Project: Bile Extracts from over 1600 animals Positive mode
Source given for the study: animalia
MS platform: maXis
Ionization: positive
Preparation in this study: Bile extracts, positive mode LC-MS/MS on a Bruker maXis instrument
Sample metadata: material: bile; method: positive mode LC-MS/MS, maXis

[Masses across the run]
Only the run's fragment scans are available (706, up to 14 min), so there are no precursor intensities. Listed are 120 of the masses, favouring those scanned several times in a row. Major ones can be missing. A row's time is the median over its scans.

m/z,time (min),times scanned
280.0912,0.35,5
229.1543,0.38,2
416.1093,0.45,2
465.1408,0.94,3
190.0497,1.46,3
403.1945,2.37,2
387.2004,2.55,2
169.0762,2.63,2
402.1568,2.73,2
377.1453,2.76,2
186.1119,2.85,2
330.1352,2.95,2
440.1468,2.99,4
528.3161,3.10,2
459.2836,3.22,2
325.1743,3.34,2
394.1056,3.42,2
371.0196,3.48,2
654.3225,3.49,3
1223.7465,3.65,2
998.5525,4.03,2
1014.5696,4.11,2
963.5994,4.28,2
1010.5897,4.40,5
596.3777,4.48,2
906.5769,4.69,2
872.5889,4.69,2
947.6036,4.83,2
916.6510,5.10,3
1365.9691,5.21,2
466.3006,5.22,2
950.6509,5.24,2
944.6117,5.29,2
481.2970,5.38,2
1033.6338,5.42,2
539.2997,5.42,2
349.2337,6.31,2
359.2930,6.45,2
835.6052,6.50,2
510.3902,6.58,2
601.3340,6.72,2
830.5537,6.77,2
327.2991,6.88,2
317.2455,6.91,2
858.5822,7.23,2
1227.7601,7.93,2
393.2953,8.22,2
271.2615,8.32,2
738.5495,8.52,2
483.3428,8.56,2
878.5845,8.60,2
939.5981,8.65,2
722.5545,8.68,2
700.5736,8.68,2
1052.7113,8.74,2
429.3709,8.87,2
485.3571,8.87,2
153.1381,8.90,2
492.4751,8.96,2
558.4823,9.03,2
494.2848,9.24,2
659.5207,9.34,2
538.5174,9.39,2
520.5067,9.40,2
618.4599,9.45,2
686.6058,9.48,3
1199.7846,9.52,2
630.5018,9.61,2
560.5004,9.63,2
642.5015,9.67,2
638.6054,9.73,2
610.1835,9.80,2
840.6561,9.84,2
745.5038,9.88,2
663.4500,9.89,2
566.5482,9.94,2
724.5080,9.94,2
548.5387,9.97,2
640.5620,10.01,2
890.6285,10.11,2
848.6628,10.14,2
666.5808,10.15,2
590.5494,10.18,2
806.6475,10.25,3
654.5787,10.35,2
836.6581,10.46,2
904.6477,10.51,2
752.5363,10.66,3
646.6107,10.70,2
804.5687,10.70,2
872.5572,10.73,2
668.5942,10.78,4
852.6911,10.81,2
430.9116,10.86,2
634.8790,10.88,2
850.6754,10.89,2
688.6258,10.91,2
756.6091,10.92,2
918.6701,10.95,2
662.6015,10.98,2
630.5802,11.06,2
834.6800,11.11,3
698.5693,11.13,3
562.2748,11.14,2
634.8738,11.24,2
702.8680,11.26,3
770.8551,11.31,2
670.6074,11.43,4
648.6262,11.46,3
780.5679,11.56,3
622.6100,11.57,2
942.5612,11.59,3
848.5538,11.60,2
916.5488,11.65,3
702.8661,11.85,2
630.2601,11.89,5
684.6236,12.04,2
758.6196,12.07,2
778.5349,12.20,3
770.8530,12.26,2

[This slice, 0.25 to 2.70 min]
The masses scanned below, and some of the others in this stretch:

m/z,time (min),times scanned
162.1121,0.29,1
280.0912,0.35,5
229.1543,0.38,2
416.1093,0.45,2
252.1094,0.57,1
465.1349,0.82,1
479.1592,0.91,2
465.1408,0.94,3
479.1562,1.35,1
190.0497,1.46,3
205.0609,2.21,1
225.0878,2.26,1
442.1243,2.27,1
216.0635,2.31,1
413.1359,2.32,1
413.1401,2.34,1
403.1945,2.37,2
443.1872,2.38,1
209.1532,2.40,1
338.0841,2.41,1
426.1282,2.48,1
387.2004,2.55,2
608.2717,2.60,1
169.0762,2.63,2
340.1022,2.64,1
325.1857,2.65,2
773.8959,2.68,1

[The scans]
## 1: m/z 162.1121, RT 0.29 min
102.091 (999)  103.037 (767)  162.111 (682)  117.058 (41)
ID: Fragments: 103.037 C4H7O3+, 102.091 C5H12NO+. Ion formula C7H16NO3+; adduct and structure open. (p = 1.00)

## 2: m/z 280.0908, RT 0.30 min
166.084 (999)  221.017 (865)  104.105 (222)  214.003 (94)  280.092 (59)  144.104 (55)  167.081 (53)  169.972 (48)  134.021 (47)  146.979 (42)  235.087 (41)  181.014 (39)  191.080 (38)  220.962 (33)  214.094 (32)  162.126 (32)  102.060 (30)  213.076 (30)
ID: Neutral losses: C3H9N to 221.017. Fragments: 221.017 C5H11NaO6P+, 167.081 C6H16O3P+, 104.105 C5H14NO+. [M+Na]+ of C8H20NO6P, probably Glycero-3-phosphocholine, C[N+](C)(C)CCOP(=O)([O-])OCC(O)CO. (p = 0.72). Class: Glycerophospholipids.
Chance of each structure for C8H20NO6P [M+Na]+:
- Glycero-3-phosphocholine, C[N+](C)(C)CCOP(=O)([O-])OCC(O)CO: 72%
- beta-glycerylphosphocholine, C[N+](C)(C)CCOP(=O)([O-])OC(CO)CO: 10%
- none of these: 18%

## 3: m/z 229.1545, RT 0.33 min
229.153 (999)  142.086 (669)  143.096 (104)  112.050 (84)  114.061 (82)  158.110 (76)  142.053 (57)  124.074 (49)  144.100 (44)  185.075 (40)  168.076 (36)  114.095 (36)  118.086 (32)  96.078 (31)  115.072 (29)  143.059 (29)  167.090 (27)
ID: Ion formula probably C11H21N2O3+. This scan alone may not settle the call. (p = 0.75)

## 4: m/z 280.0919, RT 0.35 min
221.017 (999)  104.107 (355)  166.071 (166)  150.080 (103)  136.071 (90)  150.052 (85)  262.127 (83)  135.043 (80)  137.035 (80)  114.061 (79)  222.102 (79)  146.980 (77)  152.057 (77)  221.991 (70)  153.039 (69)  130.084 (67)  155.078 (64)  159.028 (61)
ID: Neutral losses: C3H9N to 221.017. Assigned ions: 221.017 C5H11NaO6P+, 135.043 C8H7O2+, 104.107 C5H14NO+. [M+Na]+ of C8H20NO6P; best candidate, uncertain: Glycero-3-phosphocholine, C[N+](C)(C)CCOP(=O)([O-])OCC(O)CO. (p = 0.58).
Chance of each structure for C8H20NO6P [M+Na]+:
- Glycero-3-phosphocholine, C[N+](C)(C)CCOP(=O)([O-])OCC(O)CO: 58%
- beta-glycerylphosphocholine, C[N+](C)(C)CCOP(=O)([O-])OC(CO)CO: 9%
- none of these: 33%

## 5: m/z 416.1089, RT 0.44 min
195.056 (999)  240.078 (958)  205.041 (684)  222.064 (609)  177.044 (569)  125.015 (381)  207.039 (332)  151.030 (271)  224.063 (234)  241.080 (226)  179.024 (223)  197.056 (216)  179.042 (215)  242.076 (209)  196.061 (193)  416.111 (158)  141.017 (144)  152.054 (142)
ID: Neutral losses: C6H8O6 to 240.078. Ranked ion formulas (unconfirmed): C17H23NO9P+ 0.69; C16H22N3O8S+ 0.28. The first would be C17H22NO9P as [M+H]+. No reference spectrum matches.

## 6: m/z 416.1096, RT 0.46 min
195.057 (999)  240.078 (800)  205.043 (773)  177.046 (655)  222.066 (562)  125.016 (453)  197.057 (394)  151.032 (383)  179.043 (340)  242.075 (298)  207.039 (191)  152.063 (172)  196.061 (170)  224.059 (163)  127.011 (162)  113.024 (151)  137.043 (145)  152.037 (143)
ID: Neutral losses: C6H8O6 to 240.078. Low-mass fragments fit 113.024 C5H5O3+. Ranked ion formulas (unconfirmed): C16H22N3O8S+ 0.15. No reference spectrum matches.

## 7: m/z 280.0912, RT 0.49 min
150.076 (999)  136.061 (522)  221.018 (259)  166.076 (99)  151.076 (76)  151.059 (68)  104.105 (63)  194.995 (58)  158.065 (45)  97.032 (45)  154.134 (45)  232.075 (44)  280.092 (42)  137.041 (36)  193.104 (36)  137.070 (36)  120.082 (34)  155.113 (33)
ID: Neutral losses: C3H9N to 221.018. Ion formula probably C8H20NNaO6P+. This scan alone may not settle the call.

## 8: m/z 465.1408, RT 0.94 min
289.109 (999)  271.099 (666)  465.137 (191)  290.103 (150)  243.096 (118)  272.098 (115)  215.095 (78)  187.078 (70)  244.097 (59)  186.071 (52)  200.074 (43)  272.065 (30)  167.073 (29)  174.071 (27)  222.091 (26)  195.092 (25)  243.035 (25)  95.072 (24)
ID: Neutral losses: C6H8O6 to 289.109. Ranked ion formulas (unconfirmed): C20H25N4O7S+ 0.13. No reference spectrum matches.

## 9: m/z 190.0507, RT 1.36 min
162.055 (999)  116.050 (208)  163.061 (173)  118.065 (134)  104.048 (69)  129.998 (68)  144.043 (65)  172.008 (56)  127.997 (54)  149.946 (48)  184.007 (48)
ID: Neutral losses: CO to 162.055, C2H2O3 to 116.050. Ion formula probably C10H8NO3+. This scan alone may not settle the call. (p = 0.53).
Chance of each structure for C10H7NO3 [M+H]+:
- Kynurenic acid, O=C(O)c1cc(=O)c2ccccc2[nH]1: 29%
- none of these: 71%

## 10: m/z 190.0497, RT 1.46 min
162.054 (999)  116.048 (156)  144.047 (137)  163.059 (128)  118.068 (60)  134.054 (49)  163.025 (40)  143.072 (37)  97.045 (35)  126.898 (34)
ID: Neutral losses: CO to 162.054. Ion formula probably C10H8NO3+. This scan alone may not settle the call. (p = 0.55).
Chance of each structure for C10H7NO3 [M+H]+:
- Kynurenic acid, O=C(O)c1cc(=O)c2ccccc2[nH]1: 15%
- 8-hydroxy-2-quinolinecarboxylic acid, O=C(O)c1ccc2cccc(O)c2n1: 4%
- none of these: 81%

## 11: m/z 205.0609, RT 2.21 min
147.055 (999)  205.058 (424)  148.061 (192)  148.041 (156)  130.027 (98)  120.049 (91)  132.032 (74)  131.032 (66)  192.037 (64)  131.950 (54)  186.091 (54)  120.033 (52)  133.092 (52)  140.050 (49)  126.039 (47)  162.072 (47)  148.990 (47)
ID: C10H9N2O3+; most likely C10H8N2O3 as [M+H]+. No structure assigned. This scan alone may not settle the call. (p = 0.87).
Chance of each structure for C10H8N2O3 [M+H]+:
- O=C(O)Cn1cnc2ccccc2c1=O: 41%
- none of these: 59%

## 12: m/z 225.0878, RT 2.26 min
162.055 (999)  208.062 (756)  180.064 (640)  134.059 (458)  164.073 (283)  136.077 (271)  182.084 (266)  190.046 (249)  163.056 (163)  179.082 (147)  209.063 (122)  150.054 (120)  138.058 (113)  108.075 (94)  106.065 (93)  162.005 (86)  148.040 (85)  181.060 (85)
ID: Neutral losses: NH3 to 208.062, CH2O2 to 179.082. Fragments: 180.064 C9H10NO3+, 162.055 C9H8NO2+, 134.059 C8H8NO+. C10H13N2O4+; most likely C10H12N2O4 as [M+H]+. No structure assigned. (p = 0.90)

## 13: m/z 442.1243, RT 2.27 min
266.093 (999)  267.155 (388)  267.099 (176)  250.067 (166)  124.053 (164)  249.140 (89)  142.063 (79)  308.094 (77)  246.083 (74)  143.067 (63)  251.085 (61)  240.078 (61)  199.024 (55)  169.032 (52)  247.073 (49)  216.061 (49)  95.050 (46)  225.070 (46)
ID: Neutral losses: C6H8O6 to 266.093. Ranked ion formulas (unconfirmed): C22H24N3O3S2+ 0.19. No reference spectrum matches.

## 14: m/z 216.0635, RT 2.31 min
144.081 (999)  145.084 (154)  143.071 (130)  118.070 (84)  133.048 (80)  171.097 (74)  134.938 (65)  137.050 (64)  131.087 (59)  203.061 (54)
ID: Low-mass fragments fit 144.081 C10H10N+. Ranked ion formulas (unconfirmed): C12H10NO3+ 0.70. The first would be C12H9NO3 as [M+H]+. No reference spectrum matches.

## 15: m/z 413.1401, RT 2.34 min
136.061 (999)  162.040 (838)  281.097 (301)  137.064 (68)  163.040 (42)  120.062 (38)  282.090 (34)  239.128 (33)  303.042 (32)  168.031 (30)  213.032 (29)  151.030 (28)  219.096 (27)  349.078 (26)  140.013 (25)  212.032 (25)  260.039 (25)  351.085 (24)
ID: [M+H]+ of C15H20N6O8. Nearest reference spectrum N6-Threonylcarbamoyladenosine, OC(=O)C(NC(=O)Nc1ncnc2c1ncn2C1OC(CO)C(O)C1O)C(C)O; the fit is partial, so an isomer is as likely. (Nucleosides, nucleotides, and analogues > Purine nucleosides)

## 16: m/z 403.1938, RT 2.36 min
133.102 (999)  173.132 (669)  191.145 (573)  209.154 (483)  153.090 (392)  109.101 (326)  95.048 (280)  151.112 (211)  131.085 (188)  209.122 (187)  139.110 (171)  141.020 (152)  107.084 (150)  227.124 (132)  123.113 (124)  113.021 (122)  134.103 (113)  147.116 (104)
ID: Peaks explained: 209.154 C13H21O2+, 173.132 C13H17+, 133.102 C10H13+. Ion formula C19H31O9+; adduct and structure open. (p = 0.96)

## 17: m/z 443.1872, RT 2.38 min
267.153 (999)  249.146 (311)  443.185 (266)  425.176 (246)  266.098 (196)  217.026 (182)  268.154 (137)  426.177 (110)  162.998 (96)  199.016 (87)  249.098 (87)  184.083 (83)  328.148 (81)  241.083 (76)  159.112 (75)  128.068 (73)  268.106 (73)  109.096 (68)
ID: Neutral losses: H2O to 425.176, C6H8O6 to 267.153. Assigned product ions: 425.176 C19H30NaO9+, 267.153 C13H24NaO4+. Ion formula probably C19H32NaO10+. (p = 0.52)

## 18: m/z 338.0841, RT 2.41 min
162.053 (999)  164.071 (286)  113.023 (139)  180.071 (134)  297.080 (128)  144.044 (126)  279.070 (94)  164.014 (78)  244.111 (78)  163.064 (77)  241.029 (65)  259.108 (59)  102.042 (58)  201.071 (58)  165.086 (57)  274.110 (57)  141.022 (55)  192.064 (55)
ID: Neutral losses: C6H8O6 to 162.053. Low-mass fragments fit 113.023 C5H5O3+. Formula: undetermined. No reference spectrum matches.

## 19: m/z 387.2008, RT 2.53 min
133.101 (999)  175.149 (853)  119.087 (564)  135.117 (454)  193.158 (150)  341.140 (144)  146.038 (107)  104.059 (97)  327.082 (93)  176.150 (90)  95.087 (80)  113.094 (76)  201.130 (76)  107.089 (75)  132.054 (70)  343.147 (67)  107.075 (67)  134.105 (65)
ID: Low-mass fragments fit 135.117 C10H15+, 133.101 C10H13+. Formula: undetermined. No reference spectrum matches.

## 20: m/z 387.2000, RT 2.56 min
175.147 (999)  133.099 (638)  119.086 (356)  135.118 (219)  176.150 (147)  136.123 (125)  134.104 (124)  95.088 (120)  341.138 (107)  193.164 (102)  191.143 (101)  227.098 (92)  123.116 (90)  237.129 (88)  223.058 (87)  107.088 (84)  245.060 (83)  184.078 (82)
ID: Assigned product ions: 175.147 C13H19+, 133.099 C10H13+, 119.086 C9H11+. Ion formula probably C19H31O8+. (p = 0.54)

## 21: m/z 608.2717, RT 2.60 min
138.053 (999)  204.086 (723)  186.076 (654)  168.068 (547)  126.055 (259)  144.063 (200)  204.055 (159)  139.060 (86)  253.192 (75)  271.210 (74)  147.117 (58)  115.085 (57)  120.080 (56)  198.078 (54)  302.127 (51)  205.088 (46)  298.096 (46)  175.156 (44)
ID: Low-mass fragments fit 126.055 C6H8NO2+, 115.085 C5H11N2O+. Formula: undetermined. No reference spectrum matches.

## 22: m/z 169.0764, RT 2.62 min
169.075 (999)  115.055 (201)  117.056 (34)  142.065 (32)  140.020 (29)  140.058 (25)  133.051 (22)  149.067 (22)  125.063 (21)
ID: Peaks explained: 142.065 C10H8N+, 115.055 C9H7+. C11H9N2+; most likely C11H8N2 as [M+H]+. No structure assigned. (p = 0.99).
Chance of each structure for C11H8N2 [M+H]+:
- Norharman, c1ccc2c(c1)[nH]c1cnccc12: 30%
- Carboline, c1ccc2c(c1)[nH]c1ncccc12: 10%
- c1ccc2c3c[nH]ccc-3nc2c1: 3%
- none of these: 57%

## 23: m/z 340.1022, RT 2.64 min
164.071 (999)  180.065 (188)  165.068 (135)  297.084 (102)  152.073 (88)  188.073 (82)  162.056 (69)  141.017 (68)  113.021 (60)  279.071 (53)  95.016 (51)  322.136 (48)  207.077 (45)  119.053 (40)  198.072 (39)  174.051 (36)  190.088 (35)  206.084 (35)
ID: Neutral losses: C6H8O6 to 164.071. Fragment formulas: 180.065 C9H10NO3+, 164.071 C9H10NO2+. C15H18NO8+; most likely C15H17NO8 as [M+H]+. No structure assigned. (p = 0.77)

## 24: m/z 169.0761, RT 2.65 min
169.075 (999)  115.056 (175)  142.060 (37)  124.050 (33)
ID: Ion formula C11H9N2+; adduct and structure open. This scan alone may not settle the call.

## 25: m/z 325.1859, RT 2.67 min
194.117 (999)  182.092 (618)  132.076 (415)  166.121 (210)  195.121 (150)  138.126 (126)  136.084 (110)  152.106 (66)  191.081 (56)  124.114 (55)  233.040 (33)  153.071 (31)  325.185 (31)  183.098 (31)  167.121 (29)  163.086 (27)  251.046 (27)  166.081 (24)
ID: Ranked ion formulas (unconfirmed): C15H25N4O4+ 0.16. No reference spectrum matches.

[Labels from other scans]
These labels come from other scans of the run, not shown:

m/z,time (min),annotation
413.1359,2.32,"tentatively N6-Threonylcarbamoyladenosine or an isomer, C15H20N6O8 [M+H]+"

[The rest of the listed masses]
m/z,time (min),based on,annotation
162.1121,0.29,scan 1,C7H16NO3+
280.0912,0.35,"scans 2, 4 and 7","likely Glycero-3-phosphocholine, C8H20NO6P [M+Na]+"
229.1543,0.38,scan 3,tentatively C11H21N2O3+
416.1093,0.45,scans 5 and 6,not assigned
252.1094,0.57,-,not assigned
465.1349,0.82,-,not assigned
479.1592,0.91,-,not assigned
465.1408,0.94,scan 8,not assigned
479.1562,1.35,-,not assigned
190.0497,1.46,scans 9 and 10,tentatively C10H8NO3+
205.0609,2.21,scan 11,probably C10H8N2O3 [M+H]+
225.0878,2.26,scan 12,probably C10H12N2O4 [M+H]+
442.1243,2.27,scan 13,not assigned
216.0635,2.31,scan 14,not assigned
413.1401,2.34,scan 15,"tentatively N6-Threonylcarbamoyladenosine or an isomer, C15H20N6O8 [M+H]+"
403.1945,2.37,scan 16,C19H31O9+
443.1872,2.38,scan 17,tentatively C19H32NaO10+
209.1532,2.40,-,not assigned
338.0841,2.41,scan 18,not assigned
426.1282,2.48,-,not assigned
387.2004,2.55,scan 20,tentatively C19H31O8+
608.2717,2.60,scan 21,not assigned
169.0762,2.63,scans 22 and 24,probably C11H8N2 [M+H]+
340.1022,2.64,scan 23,probably C15H17NO8 [M+H]+
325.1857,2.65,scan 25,not assigned
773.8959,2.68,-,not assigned